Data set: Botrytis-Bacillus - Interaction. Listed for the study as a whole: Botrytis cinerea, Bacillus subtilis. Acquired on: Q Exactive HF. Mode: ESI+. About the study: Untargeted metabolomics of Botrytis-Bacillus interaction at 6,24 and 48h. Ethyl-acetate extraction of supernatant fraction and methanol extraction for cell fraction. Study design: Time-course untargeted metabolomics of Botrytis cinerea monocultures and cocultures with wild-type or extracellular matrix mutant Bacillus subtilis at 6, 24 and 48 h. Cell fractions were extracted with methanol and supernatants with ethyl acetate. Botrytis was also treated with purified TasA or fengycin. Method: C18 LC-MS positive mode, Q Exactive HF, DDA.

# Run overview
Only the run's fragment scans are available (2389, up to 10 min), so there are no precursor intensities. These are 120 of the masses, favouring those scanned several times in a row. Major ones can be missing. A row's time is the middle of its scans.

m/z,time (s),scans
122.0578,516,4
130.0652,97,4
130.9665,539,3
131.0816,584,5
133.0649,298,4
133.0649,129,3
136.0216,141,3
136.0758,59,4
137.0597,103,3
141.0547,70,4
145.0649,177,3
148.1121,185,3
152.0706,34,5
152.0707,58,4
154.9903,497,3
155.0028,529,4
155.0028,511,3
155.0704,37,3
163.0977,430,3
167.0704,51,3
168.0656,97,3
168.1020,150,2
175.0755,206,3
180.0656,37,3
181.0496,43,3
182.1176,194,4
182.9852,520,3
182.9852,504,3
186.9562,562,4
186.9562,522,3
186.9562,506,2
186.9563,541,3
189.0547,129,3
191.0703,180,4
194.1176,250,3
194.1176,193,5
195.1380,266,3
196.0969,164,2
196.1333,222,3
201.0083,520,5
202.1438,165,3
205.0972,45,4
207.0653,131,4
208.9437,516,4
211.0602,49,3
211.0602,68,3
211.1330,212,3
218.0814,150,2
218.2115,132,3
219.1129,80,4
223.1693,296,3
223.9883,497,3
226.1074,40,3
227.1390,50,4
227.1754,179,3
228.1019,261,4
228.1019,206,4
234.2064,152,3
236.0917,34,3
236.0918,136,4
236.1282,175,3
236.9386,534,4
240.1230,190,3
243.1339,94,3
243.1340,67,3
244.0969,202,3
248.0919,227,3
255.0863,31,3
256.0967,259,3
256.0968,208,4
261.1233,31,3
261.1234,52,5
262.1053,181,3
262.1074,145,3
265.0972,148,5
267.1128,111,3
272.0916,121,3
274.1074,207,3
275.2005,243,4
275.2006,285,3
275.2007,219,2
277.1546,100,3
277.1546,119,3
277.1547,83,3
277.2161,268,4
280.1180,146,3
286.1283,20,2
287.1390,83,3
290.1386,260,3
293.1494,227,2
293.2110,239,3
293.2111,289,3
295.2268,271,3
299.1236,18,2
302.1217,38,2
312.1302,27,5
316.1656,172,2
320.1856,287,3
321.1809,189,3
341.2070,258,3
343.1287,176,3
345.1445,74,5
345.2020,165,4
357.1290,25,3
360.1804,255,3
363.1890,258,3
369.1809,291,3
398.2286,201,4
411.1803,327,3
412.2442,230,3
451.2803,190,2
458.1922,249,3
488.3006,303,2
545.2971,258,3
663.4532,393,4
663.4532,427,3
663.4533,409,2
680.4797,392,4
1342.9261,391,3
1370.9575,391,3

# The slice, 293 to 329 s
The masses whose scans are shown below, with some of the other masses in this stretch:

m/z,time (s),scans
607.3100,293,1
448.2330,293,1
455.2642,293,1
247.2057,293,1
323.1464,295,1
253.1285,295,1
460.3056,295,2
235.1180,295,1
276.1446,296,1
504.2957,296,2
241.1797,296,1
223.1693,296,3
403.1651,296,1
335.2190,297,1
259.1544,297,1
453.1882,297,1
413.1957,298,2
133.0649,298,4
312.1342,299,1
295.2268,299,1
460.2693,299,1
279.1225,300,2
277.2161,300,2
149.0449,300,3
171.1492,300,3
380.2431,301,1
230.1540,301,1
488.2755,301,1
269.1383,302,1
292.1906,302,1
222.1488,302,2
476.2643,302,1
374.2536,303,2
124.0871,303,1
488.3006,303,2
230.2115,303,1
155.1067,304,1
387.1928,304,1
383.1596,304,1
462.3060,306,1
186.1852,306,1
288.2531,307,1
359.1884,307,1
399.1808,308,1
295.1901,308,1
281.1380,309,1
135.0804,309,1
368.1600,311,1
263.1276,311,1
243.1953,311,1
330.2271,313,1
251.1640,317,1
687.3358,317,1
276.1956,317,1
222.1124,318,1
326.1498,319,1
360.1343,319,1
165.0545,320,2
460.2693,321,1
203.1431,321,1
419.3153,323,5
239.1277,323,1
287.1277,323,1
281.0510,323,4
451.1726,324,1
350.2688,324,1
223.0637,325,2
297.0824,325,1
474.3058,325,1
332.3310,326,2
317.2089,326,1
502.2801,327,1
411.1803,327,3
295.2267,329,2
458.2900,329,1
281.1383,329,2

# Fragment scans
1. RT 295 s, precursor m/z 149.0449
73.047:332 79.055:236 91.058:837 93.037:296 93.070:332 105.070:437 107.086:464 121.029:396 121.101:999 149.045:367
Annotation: Fragments with one fitting formula: 79.055 C6H7+.

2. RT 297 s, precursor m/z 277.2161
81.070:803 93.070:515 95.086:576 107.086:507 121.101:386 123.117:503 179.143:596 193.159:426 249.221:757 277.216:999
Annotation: Ion formula C18H29O2+; adduct and structure open.
Assigned peaks: 81.070 = C6H9+; 93.070 = C7H9+; 95.086 = C7H11+; 107.086 = C8H11+; 121.101 = C9H13+; 123.117 = C9H15+; 179.143 = C12H19O+; 193.159 = C13H21O+; 249.221 = C17H29O+; 277.216 = precursor

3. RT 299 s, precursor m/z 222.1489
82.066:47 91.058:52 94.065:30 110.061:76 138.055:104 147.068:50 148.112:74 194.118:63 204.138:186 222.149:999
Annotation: Ion formula C13H20NO2+; adduct and structure open.
Assigned peaks: 82.066 = C5H8N+; 94.065 = C6H8N+; 110.061 = C6H8NO+; 138.055 = C7H8NO2+; 147.068 = C9H9NO+•; 148.112 = C10H14N+; 194.118 = C11H16NO2+; 204.138 = C13H18NO+; 222.149 = precursor

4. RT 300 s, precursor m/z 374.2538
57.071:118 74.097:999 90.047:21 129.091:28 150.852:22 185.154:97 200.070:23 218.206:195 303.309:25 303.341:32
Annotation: Ion formula probably C19H36NO6+.
Assigned peaks: 57.071 = C4H9+; 74.097 = C4H12N+; 185.154 = C11H21O2+

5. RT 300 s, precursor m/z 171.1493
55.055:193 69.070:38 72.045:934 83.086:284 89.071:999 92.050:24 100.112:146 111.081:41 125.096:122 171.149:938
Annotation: Likely formula C9H18N2O ([M+H]+, ion C9H19N2O+).
Structure candidates for C9H18N2O [M+H]+, most likely first: 3-Cyclohexyl-1,1-dimethylurea, CN(C)C(=O)NC1CCCCC1 27%; not listed 73%
Assigned peaks: 55.055 = C4H7+; 72.045 = C3H6NO+; 83.086 = C6H11+; 89.071 = C3H9N2O+; 100.112 = C6H14N+; 111.081 = C7H11O+; 125.096 = C8H13O+; 171.149 = precursor

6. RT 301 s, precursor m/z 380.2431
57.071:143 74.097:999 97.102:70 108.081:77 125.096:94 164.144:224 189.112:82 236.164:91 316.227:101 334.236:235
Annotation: Ion formula C21H34NO5+; adduct and structure open.
Assigned peaks: 57.071 = C4H9+; 74.097 = C4H12N+; 97.102 = C7H13+; 108.081 = C7H10N+; 125.096 = C8H13O+; 164.144 = C11H18N+; 189.112 = C9H17O4+

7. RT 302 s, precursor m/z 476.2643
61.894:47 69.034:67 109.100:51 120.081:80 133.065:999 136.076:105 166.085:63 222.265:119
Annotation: Ion formula probably C26H38NO7+. This scan alone may not settle the call.
Structure candidates for C26H34O7 [M+NH4]+, most likely first: 1,3-Dideacetyl-7-Deacetoxy-7-Oxokhivorin, CC1(C)C(O)CC(O)C2(C)C1CC(=O)C1(C)C2CCC2(C)C(c3ccoc3)OC(=O)C3OC321 11%; not listed 89%
Assigned peaks: 69.034 = C4H5O+; 109.100 = C8H13+; 133.065 = C9H9O+

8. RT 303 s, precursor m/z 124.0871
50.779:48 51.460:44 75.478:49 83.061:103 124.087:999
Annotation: Ion formula C6H10N3+; adduct and structure open. This scan alone may not settle the call.

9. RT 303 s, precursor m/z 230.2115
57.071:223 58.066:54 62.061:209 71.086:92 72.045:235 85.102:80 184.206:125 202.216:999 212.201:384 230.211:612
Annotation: Likely formula C13H27NO2 ([M+H]+, ion C13H28NO2+).
Assigned peaks: 57.071 = C4H9+; 58.066 = C3H8N+; 62.061 = C2H8NO+; 71.086 = C5H11+; 72.045 = C3H6NO+; 85.102 = C6H13+; 184.206 = C12H26N+; 202.216 = C12H28NO+; 212.201 = C13H26NO+; 230.211 = precursor

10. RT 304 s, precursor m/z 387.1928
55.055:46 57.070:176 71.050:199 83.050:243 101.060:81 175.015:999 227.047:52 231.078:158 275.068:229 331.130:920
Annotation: Ion formula probably C21H27N2O5+.
Assigned peaks: 55.055 = C4H7+; 57.070 = C4H9+; 71.050 = C4H7O+; 83.050 = C5H7O+; 101.060 = C5H9O2+; 231.078 = C12H11N2O3+; 275.068 = C13H11N2O5+; 331.130 = C17H19N2O5+

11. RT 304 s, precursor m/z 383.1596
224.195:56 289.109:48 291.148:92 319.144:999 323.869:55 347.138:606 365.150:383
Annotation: Ion formula probably C21H23N2O5+.

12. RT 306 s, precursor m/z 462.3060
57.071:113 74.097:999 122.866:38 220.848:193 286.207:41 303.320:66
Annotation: Fragments with one fitting formula: 74.097 C4H12N+. Tentative formulas, best first: C23H44NO8+, score 0.17.

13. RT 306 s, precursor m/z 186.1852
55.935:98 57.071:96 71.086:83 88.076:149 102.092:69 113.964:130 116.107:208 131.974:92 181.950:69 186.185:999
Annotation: Likely formula C11H23NO ([M+H]+, ion C11H24NO+).
Assigned peaks: 57.071 = C4H9+; 71.086 = C5H11+; 88.076 = C4H10NO+; 102.092 = C5H12NO+; 116.107 = C6H14NO+; 186.185 = precursor

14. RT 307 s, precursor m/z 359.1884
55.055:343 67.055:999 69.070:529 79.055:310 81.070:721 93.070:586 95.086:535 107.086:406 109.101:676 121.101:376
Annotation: Fragments with one fitting formula: 121.101 C9H13+, 109.101 C8H13+, 107.086 C8H11+, 95.086 C7H11+, 93.070 C7H9+, 81.070 C6H9+, 79.055 C6H7+, 69.070 C5H9+, 67.055 C5H7+.

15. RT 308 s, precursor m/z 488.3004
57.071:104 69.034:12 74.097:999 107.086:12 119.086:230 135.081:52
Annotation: Tentative formulas, best first: C28H42NO6+, score 0.82. Under C28H42NO6+: peaks explained: 135.081 C9H11O+, 119.086 C9H11+, 74.097 C4H12N+, 57.071 C4H9+.

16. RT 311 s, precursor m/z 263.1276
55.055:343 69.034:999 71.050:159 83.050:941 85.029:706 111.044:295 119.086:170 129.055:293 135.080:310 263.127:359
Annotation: Ion formula C15H19O4+; adduct and structure open.
Assigned peaks: 55.055 = C4H7+; 69.034 = C4H5O+; 71.050 = C4H7O+; 83.050 = C5H7O+; 85.029 = C4H5O2+; 111.044 = C6H7O2+; 119.086 = C9H11+; 129.055 = C6H9O3+; 135.080 = C9H11O+; 263.127 = precursor

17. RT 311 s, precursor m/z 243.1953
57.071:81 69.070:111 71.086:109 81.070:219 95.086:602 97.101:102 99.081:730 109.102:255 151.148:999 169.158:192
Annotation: Ion formula C14H27O3+; adduct and structure open.
Assigned peaks: 57.071 = C4H9+; 69.070 = C5H9+; 71.086 = C5H11+; 81.070 = C6H9+; 95.086 = C7H11+; 97.101 = C7H13+; 99.081 = C6H11O+; 109.102 = C8H13+; 151.148 = C11H19+; 169.158 = C11H21O+

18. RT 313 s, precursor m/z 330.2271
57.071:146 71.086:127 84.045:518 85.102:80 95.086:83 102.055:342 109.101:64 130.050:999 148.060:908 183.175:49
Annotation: C17H31NO5, seen as [M+H]+. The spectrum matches glutamate dodecanoic acid, CCCCCCCCCCCC(=O)NC(CCC(=O)O)C(=O)O (MSI level 2). Branching and double-bond position are not determined by this spectrum.
Assigned peaks: 57.071 = C4H9+; 71.086 = C5H11+; 84.045 = C4H6NO+; 85.102 = C6H13+; 95.086 = C7H11+; 102.055 = C4H8NO2+; 109.101 = C8H13+; 130.050 = C5H8NO3+; 148.060 = C5H10NO4+; 183.175 = C12H23O+

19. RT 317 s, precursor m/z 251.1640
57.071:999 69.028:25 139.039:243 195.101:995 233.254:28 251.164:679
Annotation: Tentatively 3,5-Di-Tert-Butyl-4-Hydroxybenzoic Acid, CC(C)(C)c1cc(C(=O)O)cc(C(C)(C)C)c1O (C15H22O3, [M+H]+). Likely class: Benzene and substituted derivatives.
Structure candidates for C15H22O3 [M+H]+, most likely first: 3,5-Di-Tert-Butyl-4-Hydroxybenzoic Acid, CC(C)(C)c1cc(C(=O)O)cc(C(C)(C)C)c1O 52%; not listed 48%
Assigned peaks: 57.071 = C4H9+; 139.039 = C7H7O3+; 195.101 = C11H15O3+; 251.164 = precursor

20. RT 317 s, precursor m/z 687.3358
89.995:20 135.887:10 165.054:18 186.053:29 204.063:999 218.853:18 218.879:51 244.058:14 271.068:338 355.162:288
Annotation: Ion formula C36H48N4NaO8+; adduct and structure open. Likely class: Benzene and substituted derivatives.
Assigned peaks: 204.063 = C9H11NNaO3+; 271.068 = C9H11N4O6+; 355.162 = C15H23N4O6+

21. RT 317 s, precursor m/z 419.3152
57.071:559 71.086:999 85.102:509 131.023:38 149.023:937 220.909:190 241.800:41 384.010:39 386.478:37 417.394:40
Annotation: Likely formula C26H42O4 ([M+H]+, ion C26H43O4+). Likely class: Benzene and substituted derivatives.
Assigned peaks: 57.071 = C4H9+; 71.086 = C5H11+; 85.102 = C6H13+; 149.023 = C8H5O3+

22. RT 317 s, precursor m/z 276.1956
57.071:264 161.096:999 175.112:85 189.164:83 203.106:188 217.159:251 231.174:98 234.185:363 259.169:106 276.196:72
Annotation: Likely formula C17H25NO2 ([M+H]+, ion C17H26NO2+).
Assigned peaks: 57.071 = C4H9+; 161.096 = C11H13O+; 175.112 = C12H15O+; 189.164 = C14H21+; 203.106 = C13H15O2+; 217.159 = C15H21O+; 234.185 = C15H24NO+; 276.196 = precursor

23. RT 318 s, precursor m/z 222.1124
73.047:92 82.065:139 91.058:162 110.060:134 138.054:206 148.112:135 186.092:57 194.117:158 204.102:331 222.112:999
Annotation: Likely formula C12H15NO3 ([M+H]+, ion C12H16NO3+).
Assigned peaks: 82.065 = C5H8N+; 110.060 = C6H8NO+; 138.054 = C7H8NO2+; 148.112 = C10H14N+; 186.092 = C12H12NO+; 194.117 = C11H16NO2+; 204.102 = C12H14NO2+; 222.112 = precursor

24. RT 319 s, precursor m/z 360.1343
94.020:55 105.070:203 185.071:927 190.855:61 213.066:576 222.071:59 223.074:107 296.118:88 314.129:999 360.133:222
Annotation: Ion formula C21H18N3O3+; adduct and structure open. Likely class: Carboxylic acids and derivatives.
Assigned peaks: 105.070 = C8H9+; 185.071 = C11H9N2O+; 213.066 = C12H9N2O2+; 223.074 = C13H9N3O+•; 296.118 = C20H14N3+; 314.129 = C20H16N3O+; 360.133 = precursor

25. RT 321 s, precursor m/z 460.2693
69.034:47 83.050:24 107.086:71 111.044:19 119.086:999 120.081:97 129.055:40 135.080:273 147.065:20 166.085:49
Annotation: Ion formula C26H38NO6+; adduct and structure open. This scan alone may not settle the call.
Assigned peaks: 69.034 = C4H5O+; 107.086 = C8H11+; 119.086 = C9H11+; 120.081 = C8H10N+; 135.080 = C9H11O+

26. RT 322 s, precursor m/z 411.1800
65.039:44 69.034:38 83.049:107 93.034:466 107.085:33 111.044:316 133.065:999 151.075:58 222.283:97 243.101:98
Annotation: Likely formula C24H26O6 ([M+H]+, ion C24H27O6+).
Structure candidates for C24H26O6 [M+H]+, most likely first: CCc1ccc(C(=O)OC2COC3C(OC(=O)c4ccc(CC)cc4)COC23)cc1 49%; not listed 51%
Assigned peaks: 65.039 = C5H5+; 83.049 = C5H7O+; 93.034 = C6H5O+; 111.044 = C6H7O2+; 133.065 = C9H9O+

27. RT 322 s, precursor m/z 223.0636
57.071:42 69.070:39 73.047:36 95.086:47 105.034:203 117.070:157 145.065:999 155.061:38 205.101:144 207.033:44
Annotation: Likely metal adduct ion. This scan alone may not settle the call.

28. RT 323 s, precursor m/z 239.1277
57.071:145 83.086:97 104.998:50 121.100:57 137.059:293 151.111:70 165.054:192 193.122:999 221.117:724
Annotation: Likely formula C13H18O4 ([M+H]+, ion C13H19O4+).
Assigned peaks: 57.071 = C4H9+; 83.086 = C6H11+; 137.059 = C8H9O2+; 151.111 = C10H15O+; 165.054 = C9H9O3+; 193.122 = C12H17O2+; 221.117 = C13H17O3+

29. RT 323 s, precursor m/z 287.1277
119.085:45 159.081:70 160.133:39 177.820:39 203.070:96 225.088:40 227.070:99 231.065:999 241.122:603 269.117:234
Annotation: Likely formula C17H18O4 ([M+H]+, ion C17H19O4+).
Assigned peaks: 119.085 = C9H11+; 159.081 = C11H11O+; 203.070 = C12H11O3+; 231.065 = C13H11O4+; 269.117 = C17H17O3+

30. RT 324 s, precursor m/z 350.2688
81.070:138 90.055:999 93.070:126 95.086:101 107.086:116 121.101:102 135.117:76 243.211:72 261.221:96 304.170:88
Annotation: Tentatively the lipid FA 18:3 amide of alanine (C21H35NO3, [M+H]+).
Assigned peaks: 81.070 = C6H9+; 90.055 = C3H8NO2+; 93.070 = C7H9+; 95.086 = C7H11+; 107.086 = C8H11+; 121.101 = C9H13+; 135.117 = C10H15+; 243.211 = C18H27+; 261.221 = C18H29O+

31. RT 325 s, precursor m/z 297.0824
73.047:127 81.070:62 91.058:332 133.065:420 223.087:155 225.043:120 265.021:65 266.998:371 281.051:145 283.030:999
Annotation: Likely metal adduct ion.

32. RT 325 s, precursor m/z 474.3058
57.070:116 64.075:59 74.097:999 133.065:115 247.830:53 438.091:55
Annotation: Ion formula probably C24H44NO8+. Another ion of the same compound would help confirm this.
Assigned peaks: 57.070 = C4H9+; 74.097 = C4H12N+; 133.065 = C9H9O+

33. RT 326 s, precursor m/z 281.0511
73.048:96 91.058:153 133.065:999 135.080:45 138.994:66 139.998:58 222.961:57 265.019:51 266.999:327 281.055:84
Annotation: Likely siloxane background ion.

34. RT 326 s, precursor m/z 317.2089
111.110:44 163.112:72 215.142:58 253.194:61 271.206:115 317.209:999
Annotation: Ion formula probably C18H30NaO3+. This scan alone may not settle the call.

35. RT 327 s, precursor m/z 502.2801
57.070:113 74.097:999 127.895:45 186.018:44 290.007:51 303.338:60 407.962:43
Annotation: Tentatively the lipid LPE 18:2 (C23H44NO7P, [M+Na]+). The selected precursor is its M+2 isotope peak.

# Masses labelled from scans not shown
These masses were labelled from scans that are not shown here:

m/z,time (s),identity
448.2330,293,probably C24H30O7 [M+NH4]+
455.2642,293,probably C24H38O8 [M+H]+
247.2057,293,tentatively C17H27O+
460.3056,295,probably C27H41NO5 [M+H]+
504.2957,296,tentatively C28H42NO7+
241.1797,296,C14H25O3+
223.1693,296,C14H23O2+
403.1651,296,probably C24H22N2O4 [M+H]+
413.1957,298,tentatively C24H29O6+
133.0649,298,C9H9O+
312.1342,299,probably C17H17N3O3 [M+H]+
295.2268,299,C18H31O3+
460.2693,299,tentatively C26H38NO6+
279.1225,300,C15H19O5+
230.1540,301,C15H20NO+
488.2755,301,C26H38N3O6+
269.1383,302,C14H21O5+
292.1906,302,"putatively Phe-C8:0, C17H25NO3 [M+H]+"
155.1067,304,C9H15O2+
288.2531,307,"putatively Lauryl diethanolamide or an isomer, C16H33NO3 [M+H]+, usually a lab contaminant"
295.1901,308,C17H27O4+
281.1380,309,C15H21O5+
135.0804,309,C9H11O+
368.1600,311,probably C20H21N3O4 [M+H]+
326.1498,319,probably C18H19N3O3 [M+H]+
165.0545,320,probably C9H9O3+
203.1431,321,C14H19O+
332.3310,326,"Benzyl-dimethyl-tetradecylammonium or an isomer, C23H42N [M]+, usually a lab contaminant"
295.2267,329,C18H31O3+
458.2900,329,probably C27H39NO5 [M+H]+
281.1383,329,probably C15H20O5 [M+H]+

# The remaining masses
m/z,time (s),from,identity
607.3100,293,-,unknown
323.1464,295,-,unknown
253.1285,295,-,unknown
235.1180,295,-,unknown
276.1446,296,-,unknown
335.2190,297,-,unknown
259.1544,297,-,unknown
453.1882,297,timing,probably [M+Na]+ of the molecule that gives 448.2330 (C24H30O7)
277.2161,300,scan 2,C18H29O2+
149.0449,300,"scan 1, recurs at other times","unknown (perhaps background, or a peak's tail)"
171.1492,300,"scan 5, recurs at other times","probably C9H18N2O [M+H]+ (perhaps background, or a peak's tail)"
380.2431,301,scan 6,C21H34NO5+
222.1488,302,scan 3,C13H20NO2+
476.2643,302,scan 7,tentatively C26H38NO7+
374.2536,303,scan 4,tentatively C19H36NO6+
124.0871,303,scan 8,probably C6H10N3+
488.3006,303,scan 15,unknown
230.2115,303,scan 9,probably C13H27NO2 [M+H]+
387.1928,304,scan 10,tentatively C21H27N2O5+
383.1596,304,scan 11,tentatively C21H23N2O5+
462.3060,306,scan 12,unknown
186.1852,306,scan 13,probably C11H23NO [M+H]+
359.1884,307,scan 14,unknown
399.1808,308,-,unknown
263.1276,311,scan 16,C15H19O4+
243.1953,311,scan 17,C14H27O3+
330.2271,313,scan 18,"putatively glutamate dodecanoic acid or an isomer, C17H31NO5 [M+H]+"
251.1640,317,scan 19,"tentatively 3,5-Di-Tert-Butyl-4-Hydroxybenzoic Acid, C15H22O3 [M+H]+, usually a lab contaminant"
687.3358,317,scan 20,C36H48N4NaO8+
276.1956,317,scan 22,probably C17H25NO2 [M+H]+
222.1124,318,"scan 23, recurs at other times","probably C12H15NO3 [M+H]+ (perhaps background, or a peak's tail)"
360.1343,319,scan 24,C21H18N3O3+
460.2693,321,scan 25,probably C26H38NO6+
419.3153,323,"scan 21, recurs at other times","probably C26H42O4 [M+H]+ (perhaps background, or a peak's tail)"
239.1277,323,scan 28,probably C13H18O4 [M+H]+
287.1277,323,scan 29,probably C17H18O4 [M+H]+
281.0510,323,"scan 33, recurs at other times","probably a siloxane background ion (perhaps background, or a peak's tail)"
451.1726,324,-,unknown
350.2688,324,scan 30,"tentatively FA 18:3 amide of alanine, C21H35NO3 [M+H]+"
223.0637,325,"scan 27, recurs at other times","probably a metal adduct ion (perhaps background, or a peak's tail)"
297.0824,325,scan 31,probably a metal adduct ion
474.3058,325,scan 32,tentatively C24H44NO8+
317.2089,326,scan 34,tentatively C18H30NaO3+
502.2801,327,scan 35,perhaps an isotope peak of C23H44NNaO7P+
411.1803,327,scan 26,probably C24H26O6 [M+H]+

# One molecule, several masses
- At 293 s, 2 masses probably come from one molecule, C24H30O7: 448.2330 [M+NH4]+ and 453.1882 [M+Na]+.